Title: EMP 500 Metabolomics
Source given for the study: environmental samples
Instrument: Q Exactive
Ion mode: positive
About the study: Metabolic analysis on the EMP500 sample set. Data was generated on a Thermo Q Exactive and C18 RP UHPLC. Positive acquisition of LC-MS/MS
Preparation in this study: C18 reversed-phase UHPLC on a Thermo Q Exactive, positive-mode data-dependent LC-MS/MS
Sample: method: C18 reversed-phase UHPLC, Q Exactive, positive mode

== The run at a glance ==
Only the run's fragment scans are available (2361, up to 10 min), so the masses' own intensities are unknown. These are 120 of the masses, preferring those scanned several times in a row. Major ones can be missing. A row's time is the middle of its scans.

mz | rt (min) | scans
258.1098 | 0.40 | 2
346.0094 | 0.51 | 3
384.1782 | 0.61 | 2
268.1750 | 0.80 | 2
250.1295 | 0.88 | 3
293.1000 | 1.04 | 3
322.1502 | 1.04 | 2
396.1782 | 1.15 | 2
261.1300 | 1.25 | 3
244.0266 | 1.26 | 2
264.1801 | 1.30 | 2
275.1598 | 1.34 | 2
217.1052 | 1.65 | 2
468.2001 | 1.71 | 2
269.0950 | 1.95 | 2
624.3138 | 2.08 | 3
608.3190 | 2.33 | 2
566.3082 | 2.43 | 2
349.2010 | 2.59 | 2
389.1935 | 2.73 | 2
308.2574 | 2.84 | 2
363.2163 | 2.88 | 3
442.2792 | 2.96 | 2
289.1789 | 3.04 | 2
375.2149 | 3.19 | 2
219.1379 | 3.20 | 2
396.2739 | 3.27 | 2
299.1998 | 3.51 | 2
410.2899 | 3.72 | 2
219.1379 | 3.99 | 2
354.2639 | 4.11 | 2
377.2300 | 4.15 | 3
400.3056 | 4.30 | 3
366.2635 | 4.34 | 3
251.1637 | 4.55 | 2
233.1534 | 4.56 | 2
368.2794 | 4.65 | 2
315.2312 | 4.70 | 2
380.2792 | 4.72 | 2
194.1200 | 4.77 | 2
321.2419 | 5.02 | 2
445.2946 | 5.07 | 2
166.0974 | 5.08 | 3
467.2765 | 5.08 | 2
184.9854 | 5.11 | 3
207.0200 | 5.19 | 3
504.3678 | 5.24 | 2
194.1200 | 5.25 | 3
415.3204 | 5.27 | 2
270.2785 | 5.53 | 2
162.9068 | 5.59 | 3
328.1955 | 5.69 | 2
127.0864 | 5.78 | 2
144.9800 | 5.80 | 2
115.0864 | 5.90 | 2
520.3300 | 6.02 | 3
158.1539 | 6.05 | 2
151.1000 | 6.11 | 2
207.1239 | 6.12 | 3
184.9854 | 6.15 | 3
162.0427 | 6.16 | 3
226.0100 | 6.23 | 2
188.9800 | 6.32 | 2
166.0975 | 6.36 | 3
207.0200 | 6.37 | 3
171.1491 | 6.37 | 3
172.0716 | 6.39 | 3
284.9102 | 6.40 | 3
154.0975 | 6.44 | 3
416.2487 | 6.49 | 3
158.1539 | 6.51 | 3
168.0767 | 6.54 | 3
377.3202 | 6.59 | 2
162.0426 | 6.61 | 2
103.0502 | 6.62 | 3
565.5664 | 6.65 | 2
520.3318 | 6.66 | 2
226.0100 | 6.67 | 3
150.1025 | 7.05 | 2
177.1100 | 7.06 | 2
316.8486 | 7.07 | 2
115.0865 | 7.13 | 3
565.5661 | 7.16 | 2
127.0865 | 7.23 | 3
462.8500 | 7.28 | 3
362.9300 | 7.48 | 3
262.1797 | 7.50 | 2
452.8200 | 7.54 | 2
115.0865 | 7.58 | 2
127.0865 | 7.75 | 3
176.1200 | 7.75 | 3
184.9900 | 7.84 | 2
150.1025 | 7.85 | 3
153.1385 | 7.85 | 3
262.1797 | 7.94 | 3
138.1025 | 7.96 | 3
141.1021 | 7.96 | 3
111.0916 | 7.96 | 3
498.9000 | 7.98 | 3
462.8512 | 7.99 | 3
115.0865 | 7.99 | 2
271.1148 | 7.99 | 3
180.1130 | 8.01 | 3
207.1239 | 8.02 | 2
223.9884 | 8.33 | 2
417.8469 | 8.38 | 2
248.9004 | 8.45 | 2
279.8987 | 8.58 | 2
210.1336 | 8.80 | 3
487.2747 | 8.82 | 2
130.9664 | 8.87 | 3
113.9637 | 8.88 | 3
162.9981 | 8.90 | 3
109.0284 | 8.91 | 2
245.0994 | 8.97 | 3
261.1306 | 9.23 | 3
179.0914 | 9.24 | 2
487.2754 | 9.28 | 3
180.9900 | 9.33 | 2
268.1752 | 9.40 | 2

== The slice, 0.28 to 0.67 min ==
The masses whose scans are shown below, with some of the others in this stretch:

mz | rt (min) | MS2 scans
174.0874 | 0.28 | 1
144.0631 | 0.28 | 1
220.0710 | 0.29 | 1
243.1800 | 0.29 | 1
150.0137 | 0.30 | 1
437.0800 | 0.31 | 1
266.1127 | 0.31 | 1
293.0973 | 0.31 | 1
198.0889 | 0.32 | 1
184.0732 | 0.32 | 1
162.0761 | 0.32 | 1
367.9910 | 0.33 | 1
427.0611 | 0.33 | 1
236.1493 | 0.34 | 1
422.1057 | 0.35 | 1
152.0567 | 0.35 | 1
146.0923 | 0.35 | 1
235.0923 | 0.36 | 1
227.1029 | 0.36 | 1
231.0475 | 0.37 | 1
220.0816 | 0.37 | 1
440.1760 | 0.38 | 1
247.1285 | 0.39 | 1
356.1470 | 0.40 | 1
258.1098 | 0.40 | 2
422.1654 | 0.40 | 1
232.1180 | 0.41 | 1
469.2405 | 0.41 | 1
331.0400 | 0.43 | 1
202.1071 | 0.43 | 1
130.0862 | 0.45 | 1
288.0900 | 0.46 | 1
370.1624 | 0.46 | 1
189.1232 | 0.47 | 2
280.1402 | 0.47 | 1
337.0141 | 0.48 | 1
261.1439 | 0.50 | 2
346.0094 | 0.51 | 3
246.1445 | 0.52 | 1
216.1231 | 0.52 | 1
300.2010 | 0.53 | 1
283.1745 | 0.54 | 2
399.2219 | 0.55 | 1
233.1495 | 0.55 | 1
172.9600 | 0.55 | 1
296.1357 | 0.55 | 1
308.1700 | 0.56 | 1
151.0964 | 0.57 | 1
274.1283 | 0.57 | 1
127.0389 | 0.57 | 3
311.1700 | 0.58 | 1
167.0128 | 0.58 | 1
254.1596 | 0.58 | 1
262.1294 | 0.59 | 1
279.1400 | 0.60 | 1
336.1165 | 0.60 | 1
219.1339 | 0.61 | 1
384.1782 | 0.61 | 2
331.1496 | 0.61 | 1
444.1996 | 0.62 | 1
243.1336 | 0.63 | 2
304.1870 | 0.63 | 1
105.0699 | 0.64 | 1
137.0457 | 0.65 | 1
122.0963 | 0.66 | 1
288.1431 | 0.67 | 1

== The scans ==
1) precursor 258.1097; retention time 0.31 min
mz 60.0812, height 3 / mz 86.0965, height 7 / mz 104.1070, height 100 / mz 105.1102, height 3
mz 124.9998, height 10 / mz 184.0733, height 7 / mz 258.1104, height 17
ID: Glycero-3-phosphocholine, C8H21NO6P, [M]+, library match (level 2). SMILES O(CC(O)CO)P(=O)(O)OCC[N+](C)(C)C. Class: Lipids and lipid-like molecules / Glycerophospholipids.
Peaks: 60.0812 C3H10N+; 86.0965 C5H12N+; 104.1070 C5H14NO+; 124.9998 C2H6O4P+; 184.0733 C5H15NO4P+ (loss of C3H6O2); 258.1104 precursor

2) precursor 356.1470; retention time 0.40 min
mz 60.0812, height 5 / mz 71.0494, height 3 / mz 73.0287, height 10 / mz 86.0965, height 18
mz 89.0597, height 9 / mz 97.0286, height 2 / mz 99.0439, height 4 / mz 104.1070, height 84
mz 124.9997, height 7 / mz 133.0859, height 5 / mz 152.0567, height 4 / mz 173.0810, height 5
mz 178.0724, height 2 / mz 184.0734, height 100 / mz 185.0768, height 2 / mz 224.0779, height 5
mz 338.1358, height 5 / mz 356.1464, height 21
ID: Tentative composition C13H27NO8P+.
Peaks: 60.0812 C3H10N+; 73.0287 C3H5O2+; 86.0965 C5H12N+; 89.0597 C4H9O2+; 104.1070 C5H14NO+; 124.9997 C2H6O4P+; 133.0859 C6H13O3+; 173.0810 C8H13O4+; 184.0734 C5H15NO4P+; 338.1358 C13H25NO7P+ (loss of H2O); 356.1464 precursor

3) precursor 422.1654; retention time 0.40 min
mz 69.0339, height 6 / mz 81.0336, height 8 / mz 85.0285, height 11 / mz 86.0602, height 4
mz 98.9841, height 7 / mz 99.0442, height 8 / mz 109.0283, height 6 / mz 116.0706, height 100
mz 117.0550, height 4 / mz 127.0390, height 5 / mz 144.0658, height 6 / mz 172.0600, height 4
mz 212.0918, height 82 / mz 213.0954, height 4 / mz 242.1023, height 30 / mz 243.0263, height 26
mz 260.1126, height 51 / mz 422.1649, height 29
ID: Tentative composition C17H28NO11+.
Peaks: 69.0339 C4H5O+; 81.0336 C5H5O+; 85.0285 C4H5O2+; 99.0442 C5H7O2+; 109.0283 C6H5O2+; 116.0706 C5H10NO2+; 127.0390 C6H7O3+; 144.0658 C6H10NO3+; 212.0918 C10H14NO4+; 242.1023 C11H16NO5+; 260.1126 C11H18NO6+; 422.1649 precursor

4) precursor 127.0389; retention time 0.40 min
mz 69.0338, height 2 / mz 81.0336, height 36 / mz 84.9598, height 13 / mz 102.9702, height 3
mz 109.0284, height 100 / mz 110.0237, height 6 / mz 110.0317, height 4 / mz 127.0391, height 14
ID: The ion is C6H7O3+.
Peaks: 81.0336 C5H5O+ (loss of CH2O2); 109.0284 C6H5O2+ (loss of H2O); 127.0391 precursor

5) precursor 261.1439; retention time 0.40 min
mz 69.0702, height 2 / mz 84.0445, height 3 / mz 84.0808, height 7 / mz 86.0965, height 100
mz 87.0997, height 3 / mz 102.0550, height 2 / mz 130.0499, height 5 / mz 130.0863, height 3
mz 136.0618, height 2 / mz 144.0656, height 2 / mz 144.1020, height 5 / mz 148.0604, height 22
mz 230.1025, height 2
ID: Level 2: Leu-Glu | C11H20N2O5 | [M+H]+ | CC(C)CC(N)C(=O)NC(CCC(=O)O)C(=O)O Isomers are not excluded.
Peaks: 69.0702 C5H9+; 84.0445 C4H6NO+; 84.0808 C5H10N+; 86.0965 C5H12N+; 102.0550 C4H8NO2+; 130.0499 C5H8NO3+; 130.0863 C6H12NO2+; 148.0604 C5H10NO4+

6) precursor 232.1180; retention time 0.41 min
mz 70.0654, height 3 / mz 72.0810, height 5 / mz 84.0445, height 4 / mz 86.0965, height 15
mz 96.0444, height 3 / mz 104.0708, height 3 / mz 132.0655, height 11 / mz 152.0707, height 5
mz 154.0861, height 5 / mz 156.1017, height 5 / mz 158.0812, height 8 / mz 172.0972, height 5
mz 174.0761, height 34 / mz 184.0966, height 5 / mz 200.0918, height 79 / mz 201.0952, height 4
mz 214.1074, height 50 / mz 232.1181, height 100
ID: The ion is C10H18NO5+.
Peaks: 70.0654 C4H8N+; 72.0810 C4H10N+; 84.0445 C4H6NO+; 86.0965 C5H12N+; 96.0444 C5H6NO+; 104.0708 C4H10NO2+; 132.0655 C5H10NO3+; 152.0707 C8H10NO2+; 154.0861 C8H12NO2+ (loss of C2H6O3); 156.1017 C8H14NO2+ (loss of C2H4O3); 158.0812 C7H12NO3+ (loss of C3H6O2); 172.0972 C8H14NO3+ (loss of C2H4O2); 174.0761 C7H12NO4+ (loss of C3H6O); 184.0966 C9H14NO3+ (loss of CH4O2); 200.0918 C9H14NO4+ (loss of CH4O); 214.1074 C10H16NO4+ (loss of H2O); 232.1181 precursor

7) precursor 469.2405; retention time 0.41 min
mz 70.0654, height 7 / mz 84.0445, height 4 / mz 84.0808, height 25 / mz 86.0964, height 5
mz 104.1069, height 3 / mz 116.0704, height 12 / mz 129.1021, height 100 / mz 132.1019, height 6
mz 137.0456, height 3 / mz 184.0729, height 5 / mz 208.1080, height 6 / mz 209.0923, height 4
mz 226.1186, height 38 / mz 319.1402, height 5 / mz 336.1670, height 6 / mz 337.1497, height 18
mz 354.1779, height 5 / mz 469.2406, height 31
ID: Tentative composition C20H33N6O7+.
Peaks: 70.0654 C4H8N+; 84.0808 C5H10N+; 86.0964 C5H12N+; 116.0704 C5H10NO2+; 129.1021 C6H13N2O+; 132.1019 C6H14NO2+; 208.1080 C10H14N3O2+; 209.0923 C10H13N2O3+; 226.1186 C10H16N3O3+; 319.1402 C15H19N4O4+; 336.1670 C15H22N5O4+; 337.1497 C15H21N4O5+; 354.1779 C15H24N5O5+; 469.2406 precursor

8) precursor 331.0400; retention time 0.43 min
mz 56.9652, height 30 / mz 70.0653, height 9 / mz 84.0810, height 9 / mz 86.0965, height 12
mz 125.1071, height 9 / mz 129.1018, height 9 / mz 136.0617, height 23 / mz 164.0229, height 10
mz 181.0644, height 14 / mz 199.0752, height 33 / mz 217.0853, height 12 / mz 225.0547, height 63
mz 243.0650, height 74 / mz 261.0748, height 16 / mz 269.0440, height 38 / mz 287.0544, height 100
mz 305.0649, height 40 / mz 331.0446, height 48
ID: Reads as calcium adduct ion (CaC11H17NO6S+).

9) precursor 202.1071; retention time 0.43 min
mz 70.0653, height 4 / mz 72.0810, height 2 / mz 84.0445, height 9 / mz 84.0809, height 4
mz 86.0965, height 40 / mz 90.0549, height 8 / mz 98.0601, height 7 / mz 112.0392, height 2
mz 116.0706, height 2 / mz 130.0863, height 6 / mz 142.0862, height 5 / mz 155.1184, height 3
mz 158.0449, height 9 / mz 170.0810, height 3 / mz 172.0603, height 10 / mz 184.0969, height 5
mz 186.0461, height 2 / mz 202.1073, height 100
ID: The ion is C9H16NO4+.
Peaks: 70.0653 C4H8N+; 72.0810 C4H10N+; 84.0445 C4H6NO+; 84.0809 C5H10N+; 86.0965 C5H12N+; 90.0549 C3H8NO2+; 98.0601 C5H8NO+; 112.0392 C5H6NO2+ (loss of C4H10O2); 116.0706 C5H10NO2+ (loss of C4H6O2); 130.0863 C6H12NO2+ (loss of C3H4O2); 142.0862 C7H12NO2+ (loss of C2H4O2); 158.0449 C6H8NO4+ (loss of C3H8); 170.0810 C8H12NO3+ (loss of CH4O); 172.0603 C7H10NO4+ (loss of C2H6); 184.0969 C9H14NO3+ (loss of H2O); 202.1073 precursor

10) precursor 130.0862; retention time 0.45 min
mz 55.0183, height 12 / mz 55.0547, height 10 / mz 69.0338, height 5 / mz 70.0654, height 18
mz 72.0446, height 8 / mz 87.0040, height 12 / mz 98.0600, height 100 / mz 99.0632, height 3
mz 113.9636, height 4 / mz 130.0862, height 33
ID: The ion is C6H12NO2+.
Peaks: 55.0183 C3H3O+ (loss of C3H9NO); 55.0547 C4H7+ (loss of C2H5NO2); 69.0338 C4H5O+ (loss of C2H7NO); 70.0654 C4H8N+ (loss of C2H4O2); 72.0446 C3H6NO+ (loss of C3H6O); 98.0600 C5H8NO+ (loss of CH4O); 130.0862 precursor

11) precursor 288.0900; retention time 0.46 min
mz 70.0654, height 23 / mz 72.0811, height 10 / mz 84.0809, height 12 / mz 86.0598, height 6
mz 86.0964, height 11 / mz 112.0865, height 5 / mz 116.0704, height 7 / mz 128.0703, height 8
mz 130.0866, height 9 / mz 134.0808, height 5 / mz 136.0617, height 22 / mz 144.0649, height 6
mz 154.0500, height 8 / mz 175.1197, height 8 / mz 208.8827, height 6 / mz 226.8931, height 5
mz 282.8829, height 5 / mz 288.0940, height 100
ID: Small ions: 154.0500 C7H8NO3+, 144.0649 C6H10NO3+, 134.0808 C5H12NO3+, 130.0866 C6H12NO2+, 116.0704 C5H10NO2+, 86.0964 C5H12N+, 86.0598 C4H8NO+, 84.0809 C5H10N+, 72.0811 C4H10N+, 70.0654 C4H8N+. Possible markers: 84.0809 (lysine or pipecolate immonium), 70.0654 (proline immonium).

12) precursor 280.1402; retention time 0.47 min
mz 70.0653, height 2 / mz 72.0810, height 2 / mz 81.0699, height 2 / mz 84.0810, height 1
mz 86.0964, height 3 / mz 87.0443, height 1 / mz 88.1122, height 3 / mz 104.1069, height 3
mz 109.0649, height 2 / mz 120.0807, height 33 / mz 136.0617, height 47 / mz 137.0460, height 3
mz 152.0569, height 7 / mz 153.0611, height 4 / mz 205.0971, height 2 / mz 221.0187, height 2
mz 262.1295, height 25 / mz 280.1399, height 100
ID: Tentative composition C12H18N5O3+.
Possible structures for C12H17N5O3 [M+H]+ (probability): Nc1ncnc2c1ncn2C1CC(CCO)C(O)C1O 8%; [4-(2-aminopurin-9-yl)-2-(hydroxymethyl)butyl] acetate, CC(=O)OCC(CO)CCn1cnc2cnc(N)nc21 6%; something else 86%
Peaks: 70.0653 C4H8N+; 72.0810 C4H10N+; 86.0964 C5H12N+; 88.1122 C5H14N+; 104.1069 C5H14NO+; 120.0807 C8H10N+; 136.0617 C5H6N5+; 137.0460 C5H5N4O+; 152.0569 C5H6N5O+; 205.0971 C11H13N2O2+ (loss of CH5N3O); 262.1295 C12H16N5O2+ (loss of H2O); 280.1399 precursor

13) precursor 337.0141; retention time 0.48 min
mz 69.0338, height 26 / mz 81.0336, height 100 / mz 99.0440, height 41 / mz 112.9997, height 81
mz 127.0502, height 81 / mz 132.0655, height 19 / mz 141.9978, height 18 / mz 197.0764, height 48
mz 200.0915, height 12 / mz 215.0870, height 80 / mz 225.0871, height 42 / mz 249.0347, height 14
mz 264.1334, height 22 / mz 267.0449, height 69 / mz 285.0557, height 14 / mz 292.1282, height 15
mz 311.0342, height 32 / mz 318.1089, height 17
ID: Small ions: 132.0655 C5H10NO3+, 127.0502 C5H7N2O2+, 81.0336 C5H5O+, 69.0338 C4H5O+.

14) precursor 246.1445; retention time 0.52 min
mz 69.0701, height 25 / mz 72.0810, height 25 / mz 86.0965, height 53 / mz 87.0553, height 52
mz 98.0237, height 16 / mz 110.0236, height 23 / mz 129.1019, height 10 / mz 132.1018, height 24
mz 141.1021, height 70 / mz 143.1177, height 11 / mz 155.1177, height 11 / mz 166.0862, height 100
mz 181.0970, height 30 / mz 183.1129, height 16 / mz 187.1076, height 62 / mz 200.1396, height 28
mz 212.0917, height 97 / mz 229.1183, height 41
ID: Ion C10H20N3O4+, likely [M+H]+ of C10H19N3O4; structure open. Class: Carboxylic acids and derivatives.
Possible structures for C10H19N3O4 [M+H]+ (probability): Asparaginyl-Isoleucine, CCC(C)C(NC(=O)C(N)CC(N)=O)C(=O)O 18%; Asn-Leu, CC(C)CC(NC(=O)C(N)CC(N)=O)C(=O)O 4%; something else 78%
Peaks: 69.0701 C5H9+; 72.0810 C4H10N+; 86.0965 C5H12N+; 87.0553 C3H7N2O+; 98.0237 C4H4NO2+; 110.0236 C5H4NO2+; 129.1019 C6H13N2O+; 132.1018 C6H14NO2+; 141.1021 C7H13N2O+; 143.1177 C7H15N2O+; 155.1177 C8H15N2O+ (loss of C2H5NO3); 166.0862 C9H12NO2+; 181.0970 C9H13N2O2+; 183.1129 C9H15N2O2+ (loss of CH5NO2); 187.1076 C8H15N2O3+ (loss of C2H5NO); 200.1396 C9H18N3O2+ (loss of CH2O2); 229.1183 C10H17N2O4+ (loss of NH3)

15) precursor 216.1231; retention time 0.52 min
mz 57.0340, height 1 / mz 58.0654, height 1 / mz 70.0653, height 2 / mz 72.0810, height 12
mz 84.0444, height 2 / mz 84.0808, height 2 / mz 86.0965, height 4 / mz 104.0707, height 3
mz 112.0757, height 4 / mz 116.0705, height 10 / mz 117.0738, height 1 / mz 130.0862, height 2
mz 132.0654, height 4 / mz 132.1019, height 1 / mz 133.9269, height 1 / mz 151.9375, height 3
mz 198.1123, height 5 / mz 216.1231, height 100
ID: Ion C10H18NO4+, likely [M+H]+ of C10H17NO4; structure open.
Peaks: 57.0340 C3H5O+; 58.0654 C3H8N+; 70.0653 C4H8N+; 72.0810 C4H10N+; 84.0444 C4H6NO+; 84.0808 C5H10N+; 86.0965 C5H12N+; 104.0707 C4H10NO2+; 112.0757 C6H10NO+; 116.0705 C5H10NO2+; 130.0862 C6H12NO2+ (loss of C4H6O2); 132.0654 C5H10NO3+ (loss of C5H8O); 132.1019 C6H14NO2+ (loss of C4H4O2); 198.1123 C10H16NO3+ (loss of H2O); 216.1231 precursor

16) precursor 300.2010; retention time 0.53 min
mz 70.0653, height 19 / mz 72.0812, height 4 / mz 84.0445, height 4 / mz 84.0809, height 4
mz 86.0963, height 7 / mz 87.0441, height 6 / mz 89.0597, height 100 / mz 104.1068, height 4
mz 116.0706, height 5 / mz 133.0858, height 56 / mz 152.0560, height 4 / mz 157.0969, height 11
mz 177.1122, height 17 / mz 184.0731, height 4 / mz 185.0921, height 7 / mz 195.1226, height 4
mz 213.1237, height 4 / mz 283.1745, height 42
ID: [M+NH4]+ of C12H26O7: Hexaethylene glycol, OCCOCCOCCOCCOCCOCCO. Class: Organooxygen compounds.
Possible structures for C12H26O7 [M+NH4]+ (probability): Hexaethylene glycol, OCCOCCOCCOCCOCCOCCO 95%; something else 5%
Peaks: 87.0441 C4H7O2+; 89.0597 C4H9O2+ (piece *CCOCCO); 133.0858 C6H13O3+ (piece *CCOCCOCCO); 283.1745 C12H27O7+ (loss of NH3)

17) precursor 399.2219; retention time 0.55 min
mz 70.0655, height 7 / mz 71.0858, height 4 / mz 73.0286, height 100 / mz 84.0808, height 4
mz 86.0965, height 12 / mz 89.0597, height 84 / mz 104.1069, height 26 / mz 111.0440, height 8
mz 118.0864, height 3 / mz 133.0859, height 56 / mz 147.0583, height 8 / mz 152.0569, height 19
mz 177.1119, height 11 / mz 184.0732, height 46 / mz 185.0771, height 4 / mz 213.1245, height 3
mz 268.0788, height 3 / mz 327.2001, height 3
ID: Small ions: 104.1069 C5H14NO+, 89.0597 C4H9O2+, 86.0965 C5H12N+, 73.0286 C3H5O2+, 70.0655 C4H8N+. Possible markers: 104.1069 (choline), 89.0597 (polyethylene glycol unit).

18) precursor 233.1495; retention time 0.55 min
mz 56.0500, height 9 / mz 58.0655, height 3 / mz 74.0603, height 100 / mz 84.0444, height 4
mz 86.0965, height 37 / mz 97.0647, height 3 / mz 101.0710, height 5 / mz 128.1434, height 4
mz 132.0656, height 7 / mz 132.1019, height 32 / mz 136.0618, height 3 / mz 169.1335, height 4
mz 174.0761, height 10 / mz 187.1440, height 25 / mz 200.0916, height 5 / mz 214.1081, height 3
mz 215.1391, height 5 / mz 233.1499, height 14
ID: Ion C10H21N2O4+, likely [M+H]+ of C10H20N2O4; structure open. Class: Carboxylic acids and derivatives.
Peaks: 56.0500 C3H6N+; 74.0603 C3H8NO+; 86.0965 C5H12N+; 101.0710 C4H9N2O+; 132.0656 C5H10NO3+; 132.1019 C6H14NO2+; 174.0761 C7H12NO4+ (loss of C3H9N); 187.1440 C9H19N2O2+ (loss of CH2O2); 215.1391 C10H19N2O3+ (loss of H2O); 233.1499 precursor

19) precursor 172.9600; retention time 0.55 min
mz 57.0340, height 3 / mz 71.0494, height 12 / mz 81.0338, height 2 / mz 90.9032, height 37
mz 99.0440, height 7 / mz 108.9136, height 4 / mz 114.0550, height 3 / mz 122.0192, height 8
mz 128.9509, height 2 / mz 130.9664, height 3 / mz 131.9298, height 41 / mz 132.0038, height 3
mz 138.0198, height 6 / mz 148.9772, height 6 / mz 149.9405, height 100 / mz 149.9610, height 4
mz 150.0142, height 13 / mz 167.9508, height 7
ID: Likely inorganic or metal-containing ion.

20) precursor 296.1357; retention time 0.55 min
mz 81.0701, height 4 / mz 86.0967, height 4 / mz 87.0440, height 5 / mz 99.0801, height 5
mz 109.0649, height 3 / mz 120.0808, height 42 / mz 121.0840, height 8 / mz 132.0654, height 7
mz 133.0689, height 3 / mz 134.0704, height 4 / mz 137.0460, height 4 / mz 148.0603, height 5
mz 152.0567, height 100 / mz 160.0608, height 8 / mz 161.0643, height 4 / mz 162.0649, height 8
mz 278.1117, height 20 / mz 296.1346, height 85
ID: Ion C12H18N5O4+, likely [M+H]+ of C12H17N5O4; structure open.
Possible structures for C12H17N5O4 [M+H]+ (probability): CC1(C)C(O)C(CO)OC1n1cnc2c(=O)[nH]c(N)nc21 20%; CC1C(n2cnc3c(=O)[nH]c(N)nc32)OC(C)(CO)C1O 10%; CC1(O)C(O)C(CO)CC1n1cnc2c(=O)[nH]c(N)nc21 9%; CC1(CO)CC(n2cnc3c(=O)[nH]c(N)nc32)OC1CO 7%; CCC1C(CO)OC(n2cnc3c(=O)[nH]c(N)nc32)C1O 5%; something else 49%
Peaks: 86.0967 C5H12N+; 87.0440 C4H7O2+; 99.0801 C6H11O+; 120.0808 C8H10N+; 132.0654 C5H10NO3+; 137.0460 C5H5N4O+; 148.0603 C5H10NO4+; 152.0567 C5H6N5O+; 296.1346 precursor

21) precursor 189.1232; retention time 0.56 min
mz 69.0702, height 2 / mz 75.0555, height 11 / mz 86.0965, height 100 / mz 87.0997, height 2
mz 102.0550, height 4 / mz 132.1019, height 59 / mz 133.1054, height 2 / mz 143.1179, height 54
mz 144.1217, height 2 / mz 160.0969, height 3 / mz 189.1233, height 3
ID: Ion C8H17N2O3+, likely [M+H]+ of C8H16N2O3; structure open. Class: Carboxylic acids and derivatives.
Possible structures for C8H16N2O3 [M+H]+ (probability): Gly-Ile, CCC(C)C(NC(=O)CN)C(=O)O 15%; Gly-Leu, CC(C)CC(NC(=O)CN)C(=O)O 12%; something else 73%
Peaks: 75.0555 C2H7N2O+; 86.0965 C5H12N+; 102.0550 C4H8NO2+ (loss of C4H9NO); 132.1019 C6H14NO2+ (loss of C2H3NO); 143.1179 C7H15N2O+ (loss of CH2O2); 189.1233 precursor

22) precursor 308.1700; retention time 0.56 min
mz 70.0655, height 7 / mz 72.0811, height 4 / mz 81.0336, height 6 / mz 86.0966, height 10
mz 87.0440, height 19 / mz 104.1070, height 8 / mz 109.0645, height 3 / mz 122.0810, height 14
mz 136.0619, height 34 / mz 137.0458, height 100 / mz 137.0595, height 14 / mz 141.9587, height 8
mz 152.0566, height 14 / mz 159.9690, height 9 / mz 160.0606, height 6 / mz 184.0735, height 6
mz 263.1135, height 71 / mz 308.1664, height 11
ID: Tentative composition C13H26NO7+. A better scan would help confirm this.

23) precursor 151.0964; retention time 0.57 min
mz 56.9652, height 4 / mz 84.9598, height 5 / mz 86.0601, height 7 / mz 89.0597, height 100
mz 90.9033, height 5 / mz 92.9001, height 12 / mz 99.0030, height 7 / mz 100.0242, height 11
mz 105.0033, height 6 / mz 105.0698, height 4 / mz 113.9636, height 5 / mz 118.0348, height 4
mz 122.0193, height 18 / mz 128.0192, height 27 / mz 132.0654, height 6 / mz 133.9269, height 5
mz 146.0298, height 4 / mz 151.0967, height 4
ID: Ion C6H15O4+, likely [M+H]+ of C6H14O4; structure open.
Possible structures for C6H14O4 [M+H]+ (probability): Triethylene glycol, OCCOCCOCCO 56%; something else 44%
Peaks: 89.0597 C4H9O2+ (loss of C2H6O2); 151.0967 precursor

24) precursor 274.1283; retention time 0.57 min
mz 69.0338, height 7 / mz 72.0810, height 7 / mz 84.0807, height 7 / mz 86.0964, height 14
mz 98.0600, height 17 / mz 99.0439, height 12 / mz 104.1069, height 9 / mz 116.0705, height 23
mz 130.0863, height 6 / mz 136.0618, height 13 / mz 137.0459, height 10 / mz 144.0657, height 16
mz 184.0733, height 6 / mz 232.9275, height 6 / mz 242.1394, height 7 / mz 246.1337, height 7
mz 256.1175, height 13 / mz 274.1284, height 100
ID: The ion is C12H20NO6+. Class: Carboxylic acids and derivatives.
Peaks: 69.0338 C4H5O+; 72.0810 C4H10N+; 84.0807 C5H10N+; 86.0964 C5H12N+; 98.0600 C5H8NO+; 99.0439 C5H7O2+; 104.1069 C5H14NO+; 116.0705 C5H10NO2+; 130.0863 C6H12NO2+; 144.0657 C6H10NO3+; 246.1337 C11H20NO5+ (loss of CO); 256.1175 C12H18NO5+ (loss of H2O); 274.1284 precursor

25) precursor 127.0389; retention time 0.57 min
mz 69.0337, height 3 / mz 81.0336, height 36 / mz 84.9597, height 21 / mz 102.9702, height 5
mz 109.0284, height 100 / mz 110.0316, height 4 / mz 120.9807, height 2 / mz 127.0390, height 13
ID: The ion is C6H7O3+.
Peaks: 81.0336 C5H5O+ (loss of CH2O2); 109.0284 C6H5O2+ (loss of H2O); 127.0390 precursor

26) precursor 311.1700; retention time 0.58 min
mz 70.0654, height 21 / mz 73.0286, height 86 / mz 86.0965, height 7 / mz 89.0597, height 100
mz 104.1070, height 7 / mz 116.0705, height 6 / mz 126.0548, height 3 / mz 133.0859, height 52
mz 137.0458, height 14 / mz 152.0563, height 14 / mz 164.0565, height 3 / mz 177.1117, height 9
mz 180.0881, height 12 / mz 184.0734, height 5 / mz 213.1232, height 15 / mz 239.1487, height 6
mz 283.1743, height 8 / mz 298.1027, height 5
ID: Small ions: 116.0705 C5H10NO2+, 104.1070 C5H14NO+, 89.0597 C4H9O2+, 86.0965 C5H12N+, 73.0286 C3H5O2+, 70.0654 C4H8N+. Possible markers: 89.0597 (polyethylene glycol unit), 70.0654 (proline immonium).

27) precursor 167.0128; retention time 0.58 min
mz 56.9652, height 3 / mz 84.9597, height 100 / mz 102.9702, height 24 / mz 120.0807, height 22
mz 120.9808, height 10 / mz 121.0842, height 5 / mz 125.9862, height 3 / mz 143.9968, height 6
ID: Reads as calcium adduct ion (CaC5H7N2O2+).

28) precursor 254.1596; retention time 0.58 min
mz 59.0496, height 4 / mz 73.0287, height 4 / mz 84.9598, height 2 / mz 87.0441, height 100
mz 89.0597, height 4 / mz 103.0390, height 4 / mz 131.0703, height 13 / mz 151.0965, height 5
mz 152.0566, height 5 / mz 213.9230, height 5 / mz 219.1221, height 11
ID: Ion C10H24NO6+, likely [M+NH4]+ of C10H20O6; structure open.
Possible structures for C10H20O6 [M+NH4]+ (probability): O=CCOCCOCCOCCOCCO 7%; 2-[2-[2-(2-hydroxyethoxy)ethoxy]ethoxy]ethyl acetate, CC(=O)OCCOCCOCCOCCO (in silico) 3%; something else 90%
Peaks: 59.0496 C3H7O+; 87.0441 C4H7O2+; 131.0703 C6H11O3+; 151.0965 C6H15O4+; 219.1221 C10H19O5+ (loss of H2O + NH3)

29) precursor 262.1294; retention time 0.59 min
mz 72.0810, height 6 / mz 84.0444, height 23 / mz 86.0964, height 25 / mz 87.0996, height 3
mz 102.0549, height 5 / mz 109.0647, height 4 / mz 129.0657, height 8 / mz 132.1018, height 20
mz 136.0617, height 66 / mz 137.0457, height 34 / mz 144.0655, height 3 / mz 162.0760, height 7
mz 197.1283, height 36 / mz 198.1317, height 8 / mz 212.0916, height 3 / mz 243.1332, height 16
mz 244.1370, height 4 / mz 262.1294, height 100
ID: Tentative composition C12H24NOS2+. The call may need more than this one scan.

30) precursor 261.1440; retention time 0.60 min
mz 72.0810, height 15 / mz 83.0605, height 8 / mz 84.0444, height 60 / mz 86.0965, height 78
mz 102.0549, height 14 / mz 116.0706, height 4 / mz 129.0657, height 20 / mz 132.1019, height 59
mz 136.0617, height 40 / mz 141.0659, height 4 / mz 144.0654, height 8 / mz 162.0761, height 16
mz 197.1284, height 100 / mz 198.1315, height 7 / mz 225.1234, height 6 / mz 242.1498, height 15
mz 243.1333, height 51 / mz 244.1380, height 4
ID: Ion C11H21N2O5+, likely [M+H]+ of C11H20N2O5; structure open. Class: Carboxylic acids and derivatives.
Possible structures for C11H20N2O5 [M+H]+ (probability): glutamylisoleucine, CCC(C)C(NC(=O)C(N)CCC(=O)O)C(=O)O 43%; Glu-Leu, CC(C)CC(NC(=O)C(N)CCC(=O)O)C(=O)O 3%; gamma-Glu-Ile, CCC(C)C(NC(=O)CCC(N)C(=O)O)C(=O)O 3%; something else 51%
Peaks: 72.0810 C4H10N+; 83.0605 C4H7N2+; 84.0444 C4H6NO+; 86.0965 C5H12N+; 102.0549 C4H8NO2+; 116.0706 C5H10NO2+; 129.0657 C5H9N2O2+; 132.1019 C6H14NO2+; 141.0659 C6H9N2O2+; 144.0654 C6H10NO3+; 162.0761 C6H12NO4+ (loss of C5H9NO); 197.1284 C10H17N2O2+ (loss of CH2O2 + H2O); 225.1234 C11H17N2O3+ (loss of 2 H2O); 243.1333 C11H19N2O4+ (loss of H2O)

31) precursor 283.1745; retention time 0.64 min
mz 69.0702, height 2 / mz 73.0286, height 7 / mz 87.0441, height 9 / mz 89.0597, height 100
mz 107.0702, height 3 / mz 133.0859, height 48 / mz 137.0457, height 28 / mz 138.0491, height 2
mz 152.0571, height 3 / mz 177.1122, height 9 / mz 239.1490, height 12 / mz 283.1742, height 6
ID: C12H26O7, seen as [M+H]+. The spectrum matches Hexaethylene glycol, OCCOCCOCCOCCOCCOCCO (MSI level 2).
Peaks: 87.0441 C4H7O2+; 89.0597 C4H9O2+ (piece *CCOCCO); 133.0859 C6H13O3+ (piece *CCOCCOCCO); 177.1122 C8H17O4+ (piece *CCOCCOCCOCCO); 239.1490 C10H23O6+ (loss of C2H4O); 283.1742 precursor

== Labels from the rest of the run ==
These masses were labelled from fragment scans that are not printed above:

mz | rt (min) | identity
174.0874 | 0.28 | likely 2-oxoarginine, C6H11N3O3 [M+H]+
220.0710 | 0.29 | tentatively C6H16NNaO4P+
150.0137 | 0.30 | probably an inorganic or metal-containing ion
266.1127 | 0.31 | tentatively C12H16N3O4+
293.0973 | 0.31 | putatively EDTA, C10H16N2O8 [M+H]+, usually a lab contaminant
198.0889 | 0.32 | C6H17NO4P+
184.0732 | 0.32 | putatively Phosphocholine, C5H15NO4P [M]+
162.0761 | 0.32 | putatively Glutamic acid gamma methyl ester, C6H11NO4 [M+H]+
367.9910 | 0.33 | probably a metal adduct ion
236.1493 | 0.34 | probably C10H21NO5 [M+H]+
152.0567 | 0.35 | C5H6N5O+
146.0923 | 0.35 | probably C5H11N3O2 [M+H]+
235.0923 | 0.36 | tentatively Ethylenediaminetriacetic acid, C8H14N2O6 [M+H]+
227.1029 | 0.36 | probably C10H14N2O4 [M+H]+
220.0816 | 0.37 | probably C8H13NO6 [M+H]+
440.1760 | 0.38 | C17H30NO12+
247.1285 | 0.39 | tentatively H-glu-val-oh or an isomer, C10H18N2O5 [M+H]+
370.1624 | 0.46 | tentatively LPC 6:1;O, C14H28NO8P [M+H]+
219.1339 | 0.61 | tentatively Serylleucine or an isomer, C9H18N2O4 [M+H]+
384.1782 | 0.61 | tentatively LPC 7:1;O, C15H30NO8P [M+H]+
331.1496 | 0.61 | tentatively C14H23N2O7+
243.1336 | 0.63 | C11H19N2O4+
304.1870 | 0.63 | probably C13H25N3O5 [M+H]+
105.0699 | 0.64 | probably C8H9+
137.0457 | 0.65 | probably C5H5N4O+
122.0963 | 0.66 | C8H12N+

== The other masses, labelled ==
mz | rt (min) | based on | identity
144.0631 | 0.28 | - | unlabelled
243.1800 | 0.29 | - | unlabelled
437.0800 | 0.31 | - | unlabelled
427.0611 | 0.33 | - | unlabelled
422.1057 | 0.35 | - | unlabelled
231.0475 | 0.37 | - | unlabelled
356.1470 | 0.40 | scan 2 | tentatively C13H27NO8P+
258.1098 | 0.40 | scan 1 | putatively Glycero-3-phosphocholine, C8H21NO6P [M]+
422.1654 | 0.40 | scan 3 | tentatively C17H28NO11+
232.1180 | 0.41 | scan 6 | C10H18NO5+
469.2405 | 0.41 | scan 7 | tentatively C20H33N6O7+
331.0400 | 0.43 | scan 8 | probably a calcium adduct ion
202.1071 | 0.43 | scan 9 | C9H16NO4+
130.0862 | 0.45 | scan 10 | C6H12NO2+
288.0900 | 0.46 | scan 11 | unlabelled
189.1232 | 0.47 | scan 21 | probably C8H16N2O3 [M+H]+
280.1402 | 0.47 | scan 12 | tentatively C12H18N5O3+
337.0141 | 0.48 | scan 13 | unlabelled
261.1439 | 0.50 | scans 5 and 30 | putatively Leu-Glu or an isomer, C11H20N2O5 [M+H]+
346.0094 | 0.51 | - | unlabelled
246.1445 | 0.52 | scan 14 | probably C10H19N3O4 [M+H]+
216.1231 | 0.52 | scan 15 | probably C10H17NO4 [M+H]+
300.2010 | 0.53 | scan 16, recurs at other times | Hexaethylene glycol, C12H26O7 [M+NH4]+, usually a lab contaminant (perhaps background, or a peak's tail)
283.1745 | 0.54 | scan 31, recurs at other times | putatively Hexaethylene glycol, C12H26O7 [M+H]+, usually a lab contaminant (perhaps background, or a peak's tail)
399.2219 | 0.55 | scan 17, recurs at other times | unlabelled (perhaps background, or a peak's tail)
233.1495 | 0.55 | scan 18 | probably C10H20N2O4 [M+H]+
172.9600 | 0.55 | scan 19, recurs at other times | probably an inorganic or metal-containing ion (perhaps background, or a peak's tail)
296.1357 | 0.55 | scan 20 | probably C12H17N5O4 [M+H]+
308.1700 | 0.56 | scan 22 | tentatively C13H26NO7+
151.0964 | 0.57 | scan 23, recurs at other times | probably C6H14O4 [M+H]+ (perhaps background, or a peak's tail)
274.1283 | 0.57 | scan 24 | C12H20NO6+
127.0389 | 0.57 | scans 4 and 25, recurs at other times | C6H7O3+ (perhaps background, or a peak's tail)
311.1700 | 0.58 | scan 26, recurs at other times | unlabelled (perhaps background, or a peak's tail)
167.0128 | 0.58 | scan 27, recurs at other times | probably a calcium adduct ion (perhaps background, or a peak's tail)
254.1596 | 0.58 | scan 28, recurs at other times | probably C10H20O6 [M+NH4]+ (perhaps background, or a peak's tail)
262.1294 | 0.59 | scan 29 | tentatively C12H24NOS2+
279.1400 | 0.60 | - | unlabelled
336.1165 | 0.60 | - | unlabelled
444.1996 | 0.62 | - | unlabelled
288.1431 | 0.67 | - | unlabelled